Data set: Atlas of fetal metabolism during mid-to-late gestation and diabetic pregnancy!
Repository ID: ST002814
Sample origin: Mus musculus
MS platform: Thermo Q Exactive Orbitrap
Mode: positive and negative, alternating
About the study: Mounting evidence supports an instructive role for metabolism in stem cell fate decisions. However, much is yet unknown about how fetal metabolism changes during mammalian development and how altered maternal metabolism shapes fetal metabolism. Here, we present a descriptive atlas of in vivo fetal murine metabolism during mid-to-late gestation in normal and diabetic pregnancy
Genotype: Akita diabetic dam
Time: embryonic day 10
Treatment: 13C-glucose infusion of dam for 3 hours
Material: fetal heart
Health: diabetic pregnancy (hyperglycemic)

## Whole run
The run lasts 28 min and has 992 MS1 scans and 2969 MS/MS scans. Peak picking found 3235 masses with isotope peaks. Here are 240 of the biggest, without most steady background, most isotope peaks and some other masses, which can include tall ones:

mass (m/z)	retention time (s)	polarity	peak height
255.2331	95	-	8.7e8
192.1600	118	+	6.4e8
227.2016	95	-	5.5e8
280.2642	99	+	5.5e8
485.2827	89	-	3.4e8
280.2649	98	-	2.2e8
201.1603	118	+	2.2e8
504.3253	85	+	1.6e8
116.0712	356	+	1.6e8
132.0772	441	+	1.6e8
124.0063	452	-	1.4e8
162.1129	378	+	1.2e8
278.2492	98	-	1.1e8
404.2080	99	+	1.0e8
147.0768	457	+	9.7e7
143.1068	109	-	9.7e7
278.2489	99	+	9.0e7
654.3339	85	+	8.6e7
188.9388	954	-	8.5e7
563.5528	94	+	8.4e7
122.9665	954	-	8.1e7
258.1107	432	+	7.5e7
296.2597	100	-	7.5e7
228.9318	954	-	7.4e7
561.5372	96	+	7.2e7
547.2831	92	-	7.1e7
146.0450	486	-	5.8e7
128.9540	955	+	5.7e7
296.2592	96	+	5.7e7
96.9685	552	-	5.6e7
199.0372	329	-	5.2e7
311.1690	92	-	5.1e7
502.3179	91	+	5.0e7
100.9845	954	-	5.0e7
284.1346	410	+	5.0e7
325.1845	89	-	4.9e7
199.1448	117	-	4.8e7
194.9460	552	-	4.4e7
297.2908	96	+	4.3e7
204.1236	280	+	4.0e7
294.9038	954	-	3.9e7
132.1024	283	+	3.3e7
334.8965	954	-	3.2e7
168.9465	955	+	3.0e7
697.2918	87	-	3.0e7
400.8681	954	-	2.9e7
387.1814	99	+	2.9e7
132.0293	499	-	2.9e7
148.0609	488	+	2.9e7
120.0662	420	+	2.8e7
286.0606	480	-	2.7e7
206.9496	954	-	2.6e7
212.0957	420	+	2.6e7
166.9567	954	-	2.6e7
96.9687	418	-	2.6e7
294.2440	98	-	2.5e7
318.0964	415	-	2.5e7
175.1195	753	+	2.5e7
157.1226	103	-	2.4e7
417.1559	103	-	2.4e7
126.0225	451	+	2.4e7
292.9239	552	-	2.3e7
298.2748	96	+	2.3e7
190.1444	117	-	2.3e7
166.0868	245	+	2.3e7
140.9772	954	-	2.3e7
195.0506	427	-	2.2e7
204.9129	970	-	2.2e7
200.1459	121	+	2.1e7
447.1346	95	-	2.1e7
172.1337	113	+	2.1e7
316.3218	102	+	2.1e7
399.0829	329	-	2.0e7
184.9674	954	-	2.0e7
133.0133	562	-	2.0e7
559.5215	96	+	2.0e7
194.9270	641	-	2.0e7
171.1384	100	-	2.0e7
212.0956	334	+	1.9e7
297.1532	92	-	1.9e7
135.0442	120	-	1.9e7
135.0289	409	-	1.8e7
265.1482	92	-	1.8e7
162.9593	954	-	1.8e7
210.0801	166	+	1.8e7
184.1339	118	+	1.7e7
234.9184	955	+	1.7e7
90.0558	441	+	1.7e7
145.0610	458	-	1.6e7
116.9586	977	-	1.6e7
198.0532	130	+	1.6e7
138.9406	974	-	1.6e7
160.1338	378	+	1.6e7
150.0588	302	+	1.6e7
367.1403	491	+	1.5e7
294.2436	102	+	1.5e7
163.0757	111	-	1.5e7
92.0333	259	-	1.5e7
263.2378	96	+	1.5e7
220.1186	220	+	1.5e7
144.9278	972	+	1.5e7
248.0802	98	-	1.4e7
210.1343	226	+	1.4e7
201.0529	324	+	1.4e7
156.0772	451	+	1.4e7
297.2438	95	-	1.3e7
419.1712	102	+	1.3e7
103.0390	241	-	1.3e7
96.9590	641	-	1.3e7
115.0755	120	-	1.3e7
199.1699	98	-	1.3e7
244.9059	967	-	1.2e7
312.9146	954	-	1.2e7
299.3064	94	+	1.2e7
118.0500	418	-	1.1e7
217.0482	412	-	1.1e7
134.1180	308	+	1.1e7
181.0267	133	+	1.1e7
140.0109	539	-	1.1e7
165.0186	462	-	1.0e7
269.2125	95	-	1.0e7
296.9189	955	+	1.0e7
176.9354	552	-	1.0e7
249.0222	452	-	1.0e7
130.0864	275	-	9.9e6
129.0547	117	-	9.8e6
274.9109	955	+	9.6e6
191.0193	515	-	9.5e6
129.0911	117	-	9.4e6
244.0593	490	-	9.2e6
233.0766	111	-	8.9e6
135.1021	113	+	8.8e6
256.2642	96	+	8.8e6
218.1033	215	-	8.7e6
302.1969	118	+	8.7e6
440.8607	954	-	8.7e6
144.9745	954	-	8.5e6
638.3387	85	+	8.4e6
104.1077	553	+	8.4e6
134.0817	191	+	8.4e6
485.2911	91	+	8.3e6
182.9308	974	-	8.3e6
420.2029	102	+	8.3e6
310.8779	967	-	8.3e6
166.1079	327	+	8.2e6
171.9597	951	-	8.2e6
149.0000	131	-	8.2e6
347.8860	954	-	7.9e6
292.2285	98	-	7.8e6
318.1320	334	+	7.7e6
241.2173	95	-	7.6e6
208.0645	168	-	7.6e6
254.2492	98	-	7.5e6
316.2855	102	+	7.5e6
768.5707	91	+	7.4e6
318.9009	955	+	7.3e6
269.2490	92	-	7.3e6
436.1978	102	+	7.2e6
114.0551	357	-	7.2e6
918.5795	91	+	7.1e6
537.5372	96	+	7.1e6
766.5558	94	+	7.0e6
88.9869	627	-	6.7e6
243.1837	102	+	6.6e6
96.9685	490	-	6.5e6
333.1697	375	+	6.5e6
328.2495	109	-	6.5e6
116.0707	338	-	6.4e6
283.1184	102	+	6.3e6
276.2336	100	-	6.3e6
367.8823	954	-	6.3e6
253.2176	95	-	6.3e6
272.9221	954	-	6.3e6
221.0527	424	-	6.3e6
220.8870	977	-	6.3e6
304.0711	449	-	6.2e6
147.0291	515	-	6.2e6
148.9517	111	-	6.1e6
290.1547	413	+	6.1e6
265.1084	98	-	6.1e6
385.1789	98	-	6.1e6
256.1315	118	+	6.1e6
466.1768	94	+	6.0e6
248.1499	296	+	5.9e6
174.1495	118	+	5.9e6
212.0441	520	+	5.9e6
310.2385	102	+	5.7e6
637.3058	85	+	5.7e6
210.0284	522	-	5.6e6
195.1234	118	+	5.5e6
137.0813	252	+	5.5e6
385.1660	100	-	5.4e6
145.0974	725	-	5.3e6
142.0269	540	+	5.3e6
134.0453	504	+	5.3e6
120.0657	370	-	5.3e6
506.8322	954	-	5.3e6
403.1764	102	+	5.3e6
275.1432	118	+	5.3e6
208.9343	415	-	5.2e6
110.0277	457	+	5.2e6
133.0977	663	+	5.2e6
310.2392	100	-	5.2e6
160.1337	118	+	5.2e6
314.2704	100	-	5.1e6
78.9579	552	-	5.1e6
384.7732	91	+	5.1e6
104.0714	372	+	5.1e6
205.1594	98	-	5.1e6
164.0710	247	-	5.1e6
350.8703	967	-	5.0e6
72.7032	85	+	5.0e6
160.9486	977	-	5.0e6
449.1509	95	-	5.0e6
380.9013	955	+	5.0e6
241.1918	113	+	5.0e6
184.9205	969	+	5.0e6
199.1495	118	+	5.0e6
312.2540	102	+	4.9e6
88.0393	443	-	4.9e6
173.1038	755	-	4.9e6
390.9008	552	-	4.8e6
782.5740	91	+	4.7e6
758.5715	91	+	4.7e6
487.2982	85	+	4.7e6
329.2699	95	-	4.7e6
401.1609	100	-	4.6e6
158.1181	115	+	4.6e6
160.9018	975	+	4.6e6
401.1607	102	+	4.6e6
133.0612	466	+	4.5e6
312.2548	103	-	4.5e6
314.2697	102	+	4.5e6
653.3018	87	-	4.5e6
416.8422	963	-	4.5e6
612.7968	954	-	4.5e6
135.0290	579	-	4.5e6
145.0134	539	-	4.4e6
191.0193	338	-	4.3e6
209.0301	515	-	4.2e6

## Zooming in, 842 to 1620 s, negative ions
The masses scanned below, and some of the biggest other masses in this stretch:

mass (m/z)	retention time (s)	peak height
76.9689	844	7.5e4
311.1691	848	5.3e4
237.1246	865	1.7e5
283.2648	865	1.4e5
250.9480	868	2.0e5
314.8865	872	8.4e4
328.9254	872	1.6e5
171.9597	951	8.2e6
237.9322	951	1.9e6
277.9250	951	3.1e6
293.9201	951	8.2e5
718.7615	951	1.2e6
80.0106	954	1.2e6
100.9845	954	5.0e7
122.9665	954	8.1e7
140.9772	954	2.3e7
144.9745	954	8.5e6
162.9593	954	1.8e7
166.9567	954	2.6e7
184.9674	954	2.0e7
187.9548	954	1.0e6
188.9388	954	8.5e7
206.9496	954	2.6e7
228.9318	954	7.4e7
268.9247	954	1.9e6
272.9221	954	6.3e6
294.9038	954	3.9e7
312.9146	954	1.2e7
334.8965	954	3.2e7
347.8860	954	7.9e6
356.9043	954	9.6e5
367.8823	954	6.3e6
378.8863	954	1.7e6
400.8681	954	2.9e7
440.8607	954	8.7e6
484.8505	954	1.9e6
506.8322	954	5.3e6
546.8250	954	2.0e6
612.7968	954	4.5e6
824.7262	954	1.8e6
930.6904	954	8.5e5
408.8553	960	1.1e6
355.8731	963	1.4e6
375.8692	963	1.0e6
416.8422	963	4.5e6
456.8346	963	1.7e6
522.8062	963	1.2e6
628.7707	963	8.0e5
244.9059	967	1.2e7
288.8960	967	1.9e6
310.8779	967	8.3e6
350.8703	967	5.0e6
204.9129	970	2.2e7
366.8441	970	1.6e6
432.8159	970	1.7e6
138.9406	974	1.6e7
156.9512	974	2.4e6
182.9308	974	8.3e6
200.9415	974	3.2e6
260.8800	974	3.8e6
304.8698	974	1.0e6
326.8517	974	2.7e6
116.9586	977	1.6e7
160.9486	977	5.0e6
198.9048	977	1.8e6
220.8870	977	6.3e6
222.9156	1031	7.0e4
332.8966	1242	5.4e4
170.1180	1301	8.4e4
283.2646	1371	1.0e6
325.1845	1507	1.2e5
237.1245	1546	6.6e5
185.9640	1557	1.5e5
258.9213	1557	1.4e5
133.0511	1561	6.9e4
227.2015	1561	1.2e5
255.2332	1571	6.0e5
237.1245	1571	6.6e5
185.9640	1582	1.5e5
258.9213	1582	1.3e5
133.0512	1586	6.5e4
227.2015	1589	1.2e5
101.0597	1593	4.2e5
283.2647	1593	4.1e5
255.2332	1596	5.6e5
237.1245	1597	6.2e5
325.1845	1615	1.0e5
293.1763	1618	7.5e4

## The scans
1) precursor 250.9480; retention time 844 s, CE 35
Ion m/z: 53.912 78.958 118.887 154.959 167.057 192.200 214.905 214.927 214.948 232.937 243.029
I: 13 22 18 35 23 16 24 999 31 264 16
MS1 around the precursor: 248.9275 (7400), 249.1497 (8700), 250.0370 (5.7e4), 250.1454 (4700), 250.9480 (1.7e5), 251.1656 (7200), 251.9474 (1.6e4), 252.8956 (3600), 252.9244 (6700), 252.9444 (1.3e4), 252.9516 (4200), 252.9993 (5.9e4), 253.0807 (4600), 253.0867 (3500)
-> Reads as inorganic or metal-containing ion. Confidence 0.80.

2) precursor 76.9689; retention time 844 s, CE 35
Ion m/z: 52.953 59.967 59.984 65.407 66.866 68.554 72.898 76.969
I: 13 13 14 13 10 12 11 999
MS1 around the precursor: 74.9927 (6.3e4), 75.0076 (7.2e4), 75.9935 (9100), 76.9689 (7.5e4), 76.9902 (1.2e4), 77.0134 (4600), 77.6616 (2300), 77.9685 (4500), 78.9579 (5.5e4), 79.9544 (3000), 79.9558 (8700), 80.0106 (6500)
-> Reads as inorganic or metal-containing ion. Confidence 0.65.

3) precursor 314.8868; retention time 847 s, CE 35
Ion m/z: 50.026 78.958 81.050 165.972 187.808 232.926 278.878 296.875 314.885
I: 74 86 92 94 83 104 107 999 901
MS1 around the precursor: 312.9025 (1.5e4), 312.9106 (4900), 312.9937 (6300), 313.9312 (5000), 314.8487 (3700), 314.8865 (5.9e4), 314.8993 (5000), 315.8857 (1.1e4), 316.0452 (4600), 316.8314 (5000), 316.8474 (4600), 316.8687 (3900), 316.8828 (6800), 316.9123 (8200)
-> Reads as inorganic or metal-containing ion. Confidence 0.80.

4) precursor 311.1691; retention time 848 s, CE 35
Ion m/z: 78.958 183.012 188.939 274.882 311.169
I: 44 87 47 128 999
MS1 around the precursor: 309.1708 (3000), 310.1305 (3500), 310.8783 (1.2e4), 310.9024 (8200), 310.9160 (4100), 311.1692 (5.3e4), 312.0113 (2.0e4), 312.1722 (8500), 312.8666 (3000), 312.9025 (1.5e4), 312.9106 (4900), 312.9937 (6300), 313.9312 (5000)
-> Composition C17H27O3S-; not identified further. A better scan would help confirm this.

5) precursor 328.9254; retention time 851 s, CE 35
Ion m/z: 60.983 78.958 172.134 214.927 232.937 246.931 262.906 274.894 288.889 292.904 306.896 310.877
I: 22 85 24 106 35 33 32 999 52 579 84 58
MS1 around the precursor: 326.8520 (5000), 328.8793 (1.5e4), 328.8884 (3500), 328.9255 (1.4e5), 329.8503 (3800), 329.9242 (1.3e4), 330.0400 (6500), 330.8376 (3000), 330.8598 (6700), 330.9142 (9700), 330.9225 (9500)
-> Reads as inorganic or metal-containing ion. Confidence 0.80.

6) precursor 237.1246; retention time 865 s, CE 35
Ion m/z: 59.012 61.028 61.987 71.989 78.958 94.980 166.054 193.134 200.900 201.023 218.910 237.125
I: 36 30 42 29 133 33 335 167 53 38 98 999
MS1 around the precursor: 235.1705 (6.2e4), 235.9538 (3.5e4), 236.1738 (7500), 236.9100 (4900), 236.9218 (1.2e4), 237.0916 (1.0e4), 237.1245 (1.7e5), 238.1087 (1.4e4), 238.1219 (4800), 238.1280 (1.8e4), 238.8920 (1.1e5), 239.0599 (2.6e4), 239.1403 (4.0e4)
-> Tentative composition C12H17N2O3-. A better scan would help confirm this.

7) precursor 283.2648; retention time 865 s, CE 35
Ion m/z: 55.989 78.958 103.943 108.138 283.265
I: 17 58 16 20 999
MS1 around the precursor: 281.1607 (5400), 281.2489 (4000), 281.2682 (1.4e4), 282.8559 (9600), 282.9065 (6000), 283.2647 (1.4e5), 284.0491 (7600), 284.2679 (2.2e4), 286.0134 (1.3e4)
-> Composition C18H35O2-; not identified further.

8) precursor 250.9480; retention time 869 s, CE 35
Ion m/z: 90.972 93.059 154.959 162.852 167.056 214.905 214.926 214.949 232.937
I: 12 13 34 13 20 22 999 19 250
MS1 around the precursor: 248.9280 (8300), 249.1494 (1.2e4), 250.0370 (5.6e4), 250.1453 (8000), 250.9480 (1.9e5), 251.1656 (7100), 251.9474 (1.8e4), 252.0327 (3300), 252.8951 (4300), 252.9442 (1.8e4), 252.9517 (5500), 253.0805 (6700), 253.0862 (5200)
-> Reads as inorganic or metal-containing ion. Confidence 0.80.

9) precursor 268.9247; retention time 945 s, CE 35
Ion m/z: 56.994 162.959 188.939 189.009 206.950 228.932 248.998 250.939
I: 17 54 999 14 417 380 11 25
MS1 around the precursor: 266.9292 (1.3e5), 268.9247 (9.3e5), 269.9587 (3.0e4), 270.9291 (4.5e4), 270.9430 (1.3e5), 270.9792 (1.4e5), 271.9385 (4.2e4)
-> Reads as inorganic or metal-containing ion. Confidence 0.80.

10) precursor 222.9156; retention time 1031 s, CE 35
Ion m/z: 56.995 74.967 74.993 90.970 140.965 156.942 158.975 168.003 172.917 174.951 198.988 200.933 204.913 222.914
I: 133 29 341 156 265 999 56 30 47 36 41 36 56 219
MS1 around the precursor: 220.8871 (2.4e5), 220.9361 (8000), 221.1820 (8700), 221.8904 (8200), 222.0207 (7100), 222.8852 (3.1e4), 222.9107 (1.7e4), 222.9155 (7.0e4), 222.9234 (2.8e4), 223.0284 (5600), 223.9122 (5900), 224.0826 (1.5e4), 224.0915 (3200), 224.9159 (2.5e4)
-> Reads as inorganic or metal-containing ion. Confidence 0.80. The spectrum may be mixed.

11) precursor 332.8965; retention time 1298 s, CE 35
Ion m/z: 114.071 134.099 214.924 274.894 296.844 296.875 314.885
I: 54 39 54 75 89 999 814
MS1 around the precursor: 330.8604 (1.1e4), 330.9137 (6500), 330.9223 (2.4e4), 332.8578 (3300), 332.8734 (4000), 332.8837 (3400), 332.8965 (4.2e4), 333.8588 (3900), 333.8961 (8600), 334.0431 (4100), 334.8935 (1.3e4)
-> Reads as inorganic or metal-containing ion. Confidence 0.80.

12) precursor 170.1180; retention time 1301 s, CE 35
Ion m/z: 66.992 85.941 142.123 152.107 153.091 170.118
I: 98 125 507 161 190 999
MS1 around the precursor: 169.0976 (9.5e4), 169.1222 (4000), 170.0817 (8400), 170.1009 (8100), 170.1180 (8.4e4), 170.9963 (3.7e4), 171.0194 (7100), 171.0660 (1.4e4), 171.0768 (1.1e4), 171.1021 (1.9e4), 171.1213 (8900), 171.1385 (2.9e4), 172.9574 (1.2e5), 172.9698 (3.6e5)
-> Mass differences fit NH3 to 153.091, H2O to 152.107, CO to 142.123. Formula: undetermined. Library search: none.

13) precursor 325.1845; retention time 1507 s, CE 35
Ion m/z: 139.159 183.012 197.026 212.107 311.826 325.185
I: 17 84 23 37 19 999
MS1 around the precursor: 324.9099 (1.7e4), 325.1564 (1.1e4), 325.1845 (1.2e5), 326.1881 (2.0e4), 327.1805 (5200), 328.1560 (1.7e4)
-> Tentative composition C18H29O3S-.

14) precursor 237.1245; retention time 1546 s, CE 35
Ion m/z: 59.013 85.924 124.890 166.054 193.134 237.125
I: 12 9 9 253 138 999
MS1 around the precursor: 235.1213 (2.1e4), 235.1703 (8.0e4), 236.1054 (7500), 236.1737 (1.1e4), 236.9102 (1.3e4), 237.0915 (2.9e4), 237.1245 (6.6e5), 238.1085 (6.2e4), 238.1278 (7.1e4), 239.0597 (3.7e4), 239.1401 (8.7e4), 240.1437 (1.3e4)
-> Tentative composition C12H17N2O3-. A better scan would help confirm this.

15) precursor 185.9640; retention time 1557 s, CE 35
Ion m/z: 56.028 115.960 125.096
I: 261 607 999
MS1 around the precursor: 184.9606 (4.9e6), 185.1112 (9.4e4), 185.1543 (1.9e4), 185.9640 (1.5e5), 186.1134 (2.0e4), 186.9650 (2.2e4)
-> Reads as inorganic or metal-containing ion. A better scan would help confirm this. Confidence 0.78.

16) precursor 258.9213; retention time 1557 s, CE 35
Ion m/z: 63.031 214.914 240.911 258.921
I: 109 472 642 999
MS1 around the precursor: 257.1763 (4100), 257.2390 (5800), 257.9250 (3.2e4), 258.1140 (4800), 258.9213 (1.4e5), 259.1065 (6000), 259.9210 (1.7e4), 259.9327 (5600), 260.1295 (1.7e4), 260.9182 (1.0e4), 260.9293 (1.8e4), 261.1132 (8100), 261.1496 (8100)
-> Reads as inorganic or metal-containing ion. A better scan would help confirm this. Confidence 0.78.

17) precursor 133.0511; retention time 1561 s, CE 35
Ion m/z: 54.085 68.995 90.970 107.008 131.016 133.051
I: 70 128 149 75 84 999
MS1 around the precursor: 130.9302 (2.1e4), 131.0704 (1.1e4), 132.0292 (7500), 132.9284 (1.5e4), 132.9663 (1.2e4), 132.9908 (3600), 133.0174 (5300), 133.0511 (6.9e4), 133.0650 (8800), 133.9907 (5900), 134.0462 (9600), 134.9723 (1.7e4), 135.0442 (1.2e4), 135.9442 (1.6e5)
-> Tentative composition C5H9O4-.

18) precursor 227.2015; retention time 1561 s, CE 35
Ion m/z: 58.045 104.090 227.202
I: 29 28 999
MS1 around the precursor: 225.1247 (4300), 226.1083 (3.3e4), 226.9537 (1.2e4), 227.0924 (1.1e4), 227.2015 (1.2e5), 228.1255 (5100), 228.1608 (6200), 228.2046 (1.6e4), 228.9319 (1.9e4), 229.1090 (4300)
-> Tentative composition C14H27O2-. A better scan would help confirm this.

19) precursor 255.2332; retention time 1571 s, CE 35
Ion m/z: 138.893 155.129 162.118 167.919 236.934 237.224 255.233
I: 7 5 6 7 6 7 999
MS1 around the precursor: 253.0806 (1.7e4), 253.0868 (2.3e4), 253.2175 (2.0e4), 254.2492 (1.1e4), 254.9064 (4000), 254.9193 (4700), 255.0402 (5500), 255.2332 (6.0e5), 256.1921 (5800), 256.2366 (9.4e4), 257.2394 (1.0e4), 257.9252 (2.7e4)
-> Tentative composition C16H31O2-.

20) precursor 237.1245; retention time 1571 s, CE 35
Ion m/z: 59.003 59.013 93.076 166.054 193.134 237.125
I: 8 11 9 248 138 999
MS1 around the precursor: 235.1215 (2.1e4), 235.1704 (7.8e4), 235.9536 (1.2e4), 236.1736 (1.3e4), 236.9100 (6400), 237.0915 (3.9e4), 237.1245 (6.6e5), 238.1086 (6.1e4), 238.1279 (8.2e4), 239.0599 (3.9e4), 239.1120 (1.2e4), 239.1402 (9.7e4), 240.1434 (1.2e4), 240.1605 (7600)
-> Tentative composition C12H17N2O3-. A better scan would help confirm this.

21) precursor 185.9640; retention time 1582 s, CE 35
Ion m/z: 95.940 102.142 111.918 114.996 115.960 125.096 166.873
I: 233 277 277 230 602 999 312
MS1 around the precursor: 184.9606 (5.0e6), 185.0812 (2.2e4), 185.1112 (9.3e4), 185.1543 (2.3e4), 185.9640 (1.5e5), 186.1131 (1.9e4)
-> Reads as inorganic or metal-containing ion. A better scan would help confirm this. Confidence 0.78.

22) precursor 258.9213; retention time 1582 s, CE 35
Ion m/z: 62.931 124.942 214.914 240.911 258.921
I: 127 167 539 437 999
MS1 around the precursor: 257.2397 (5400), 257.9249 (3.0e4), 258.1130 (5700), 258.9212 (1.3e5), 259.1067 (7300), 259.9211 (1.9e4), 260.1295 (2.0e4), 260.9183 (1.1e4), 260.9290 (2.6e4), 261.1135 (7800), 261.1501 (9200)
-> Reads as inorganic or metal-containing ion. Confidence 0.80.

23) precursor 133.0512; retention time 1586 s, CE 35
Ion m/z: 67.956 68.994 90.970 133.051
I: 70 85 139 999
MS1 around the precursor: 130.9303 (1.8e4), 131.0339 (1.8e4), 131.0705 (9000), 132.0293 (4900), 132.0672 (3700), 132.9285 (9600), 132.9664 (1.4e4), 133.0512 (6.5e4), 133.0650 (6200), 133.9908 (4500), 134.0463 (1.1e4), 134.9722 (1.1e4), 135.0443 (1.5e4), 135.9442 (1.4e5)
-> Tentative composition C5H9O4-.

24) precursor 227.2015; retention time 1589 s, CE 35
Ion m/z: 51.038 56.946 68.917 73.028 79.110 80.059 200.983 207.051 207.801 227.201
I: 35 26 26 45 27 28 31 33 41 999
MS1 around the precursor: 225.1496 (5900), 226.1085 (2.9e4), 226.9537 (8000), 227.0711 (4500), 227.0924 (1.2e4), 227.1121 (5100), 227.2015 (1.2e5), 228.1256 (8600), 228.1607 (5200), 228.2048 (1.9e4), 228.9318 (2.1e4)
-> Tentative composition C14H27O2-. A better scan would help confirm this.

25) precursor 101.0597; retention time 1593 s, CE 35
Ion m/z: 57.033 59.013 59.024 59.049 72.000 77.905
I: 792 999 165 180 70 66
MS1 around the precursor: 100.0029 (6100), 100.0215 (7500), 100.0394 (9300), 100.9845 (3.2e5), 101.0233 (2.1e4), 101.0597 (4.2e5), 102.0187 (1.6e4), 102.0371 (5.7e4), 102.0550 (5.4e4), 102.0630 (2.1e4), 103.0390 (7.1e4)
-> Mass differences fit C2H2O to 59.049, C3H6 to 59.013. Formula: undetermined. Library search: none.

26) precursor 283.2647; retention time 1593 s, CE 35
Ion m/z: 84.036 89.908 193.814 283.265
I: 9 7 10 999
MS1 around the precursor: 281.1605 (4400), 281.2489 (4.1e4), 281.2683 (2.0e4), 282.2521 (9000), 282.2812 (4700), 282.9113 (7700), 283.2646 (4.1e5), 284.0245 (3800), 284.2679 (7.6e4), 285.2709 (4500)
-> Tentative composition C18H35O2-.

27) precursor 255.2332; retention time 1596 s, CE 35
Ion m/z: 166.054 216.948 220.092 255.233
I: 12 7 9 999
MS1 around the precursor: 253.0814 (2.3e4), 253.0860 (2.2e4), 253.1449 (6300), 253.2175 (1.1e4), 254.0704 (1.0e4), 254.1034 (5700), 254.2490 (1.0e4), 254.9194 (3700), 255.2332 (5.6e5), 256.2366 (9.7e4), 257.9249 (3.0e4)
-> Tentative composition C16H31O2-.

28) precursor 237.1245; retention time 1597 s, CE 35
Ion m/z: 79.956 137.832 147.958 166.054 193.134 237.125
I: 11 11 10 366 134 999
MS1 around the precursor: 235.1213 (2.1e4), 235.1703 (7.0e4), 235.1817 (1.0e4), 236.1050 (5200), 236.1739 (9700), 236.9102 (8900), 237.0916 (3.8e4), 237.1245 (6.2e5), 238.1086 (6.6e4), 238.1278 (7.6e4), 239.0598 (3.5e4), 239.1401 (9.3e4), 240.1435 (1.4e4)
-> Tentative composition C12H17N2O3-. A better scan would help confirm this.

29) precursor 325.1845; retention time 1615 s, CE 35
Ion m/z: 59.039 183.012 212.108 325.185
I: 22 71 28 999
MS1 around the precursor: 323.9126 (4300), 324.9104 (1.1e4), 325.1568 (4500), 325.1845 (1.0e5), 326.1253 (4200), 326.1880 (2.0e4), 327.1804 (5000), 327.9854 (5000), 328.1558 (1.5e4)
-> Tentative composition C18H29O3S-.

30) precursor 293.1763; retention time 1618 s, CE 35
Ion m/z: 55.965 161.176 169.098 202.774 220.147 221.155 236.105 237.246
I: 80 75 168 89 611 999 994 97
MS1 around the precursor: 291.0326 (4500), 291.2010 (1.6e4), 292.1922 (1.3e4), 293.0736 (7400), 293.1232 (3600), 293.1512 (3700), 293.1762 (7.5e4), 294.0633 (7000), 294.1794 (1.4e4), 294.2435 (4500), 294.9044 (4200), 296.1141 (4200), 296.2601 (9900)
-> Tentatively CC(C)(C)C1=CC(O)(CCC(=O)O)C=C(C(C)(C)C)C1=O or a related isomer (C17H26O4, [M-H]-). Confidence 0.51.
Candidates for C17H26O4 [M-H]-, with the chance of each:
  CC(C)(C)C1=CC(O)(CCC(=O)O)C=C(C(C)(C)C)C1=O, p=0.33
  2-(3,5-ditert-butyl-4-hydroxyphenoxy)propanoic acid, CC(Oc1cc(C(C)(C)C)c(O)c(C(C)(C)C)c1)C(=O)O, p=0.10
  none of these, p=0.57
Peak assignments:
  220.147: C14H20O2-•
  221.155: C14H21O2-
  236.105: C13H16O4-•

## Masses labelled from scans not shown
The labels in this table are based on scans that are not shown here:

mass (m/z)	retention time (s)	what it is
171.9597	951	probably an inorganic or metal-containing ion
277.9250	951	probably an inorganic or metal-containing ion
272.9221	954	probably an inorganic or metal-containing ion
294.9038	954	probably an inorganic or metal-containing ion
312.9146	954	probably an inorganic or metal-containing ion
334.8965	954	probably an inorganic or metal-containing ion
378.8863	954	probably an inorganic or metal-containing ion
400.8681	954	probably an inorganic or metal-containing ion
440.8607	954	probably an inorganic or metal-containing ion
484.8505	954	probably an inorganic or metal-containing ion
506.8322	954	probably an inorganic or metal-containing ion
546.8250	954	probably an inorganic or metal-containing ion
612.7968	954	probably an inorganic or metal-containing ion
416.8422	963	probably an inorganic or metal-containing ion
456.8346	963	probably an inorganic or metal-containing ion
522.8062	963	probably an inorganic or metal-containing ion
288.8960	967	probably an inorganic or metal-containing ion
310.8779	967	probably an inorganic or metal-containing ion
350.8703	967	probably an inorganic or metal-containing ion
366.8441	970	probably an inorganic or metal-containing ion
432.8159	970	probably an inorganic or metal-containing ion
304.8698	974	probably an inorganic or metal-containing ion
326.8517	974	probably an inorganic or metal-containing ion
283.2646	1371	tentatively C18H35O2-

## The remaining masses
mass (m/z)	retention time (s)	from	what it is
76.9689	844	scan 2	probably an inorganic or metal-containing ion
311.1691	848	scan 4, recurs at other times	probably C17H27O3S- (perhaps background, or a peak's tail)
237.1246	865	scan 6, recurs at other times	tentatively C12H17N2O3- (perhaps background, or a peak's tail)
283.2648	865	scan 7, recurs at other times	probably C18H35O2- (perhaps background, or a peak's tail)
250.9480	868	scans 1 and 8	probably an inorganic or metal-containing ion
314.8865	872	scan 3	probably an inorganic or metal-containing ion
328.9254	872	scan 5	probably an inorganic or metal-containing ion
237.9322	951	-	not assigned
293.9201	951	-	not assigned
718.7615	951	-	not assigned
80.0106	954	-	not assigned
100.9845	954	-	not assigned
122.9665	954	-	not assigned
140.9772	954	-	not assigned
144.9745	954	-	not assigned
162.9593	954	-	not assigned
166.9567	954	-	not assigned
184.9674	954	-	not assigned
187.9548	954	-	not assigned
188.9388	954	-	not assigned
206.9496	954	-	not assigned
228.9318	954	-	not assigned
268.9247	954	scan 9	probably an inorganic or metal-containing ion
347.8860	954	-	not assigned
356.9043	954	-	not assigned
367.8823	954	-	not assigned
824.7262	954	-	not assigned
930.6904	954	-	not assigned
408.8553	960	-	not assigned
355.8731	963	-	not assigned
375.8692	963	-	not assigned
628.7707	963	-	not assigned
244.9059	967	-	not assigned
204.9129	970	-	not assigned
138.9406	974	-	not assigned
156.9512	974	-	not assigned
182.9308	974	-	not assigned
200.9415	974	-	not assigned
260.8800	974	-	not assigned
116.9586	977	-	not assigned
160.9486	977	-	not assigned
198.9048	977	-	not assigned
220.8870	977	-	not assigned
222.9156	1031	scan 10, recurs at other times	probably an inorganic or metal-containing ion (perhaps background, or a peak's tail)
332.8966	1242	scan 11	probably an inorganic or metal-containing ion
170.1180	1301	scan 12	not assigned
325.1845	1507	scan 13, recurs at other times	tentatively C18H29O3S- (perhaps background, or a peak's tail)
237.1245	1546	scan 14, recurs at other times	tentatively C12H17N2O3- (perhaps background, or a peak's tail)
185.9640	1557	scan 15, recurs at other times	probably an inorganic or metal-containing ion (perhaps background, or a peak's tail)
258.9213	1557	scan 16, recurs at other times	probably an inorganic or metal-containing ion (perhaps background, or a peak's tail)
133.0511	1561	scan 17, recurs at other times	tentatively C5H9O4- (perhaps background, or a peak's tail)
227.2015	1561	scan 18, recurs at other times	tentatively C14H27O2- (perhaps background, or a peak's tail)
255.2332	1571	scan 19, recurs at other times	tentatively C16H31O2- (perhaps background, or a peak's tail)
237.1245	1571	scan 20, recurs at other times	tentatively C12H17N2O3- (perhaps background, or a peak's tail)
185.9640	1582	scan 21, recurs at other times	probably an inorganic or metal-containing ion (perhaps background, or a peak's tail)
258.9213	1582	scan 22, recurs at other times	probably an inorganic or metal-containing ion (perhaps background, or a peak's tail)
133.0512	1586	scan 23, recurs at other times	tentatively C5H9O4- (perhaps background, or a peak's tail)
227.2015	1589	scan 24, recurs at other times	tentatively C14H27O2- (perhaps background, or a peak's tail)
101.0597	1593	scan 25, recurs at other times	not assigned (perhaps background, or a peak's tail)
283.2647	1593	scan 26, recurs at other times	tentatively C18H35O2- (perhaps background, or a peak's tail)
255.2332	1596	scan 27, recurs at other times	tentatively C16H31O2- (perhaps background, or a peak's tail)
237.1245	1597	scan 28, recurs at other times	tentatively C12H17N2O3- (perhaps background, or a peak's tail)
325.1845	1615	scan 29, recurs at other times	tentatively C18H29O3S- (perhaps background, or a peak's tail)
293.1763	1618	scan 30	tentatively CC(C)(C)C1=CC(O)(CCC(=O)O)C=C(C(C)(C)C)C1=O or an isomer, C17H26O4 [M-H]-, usually a lab contaminant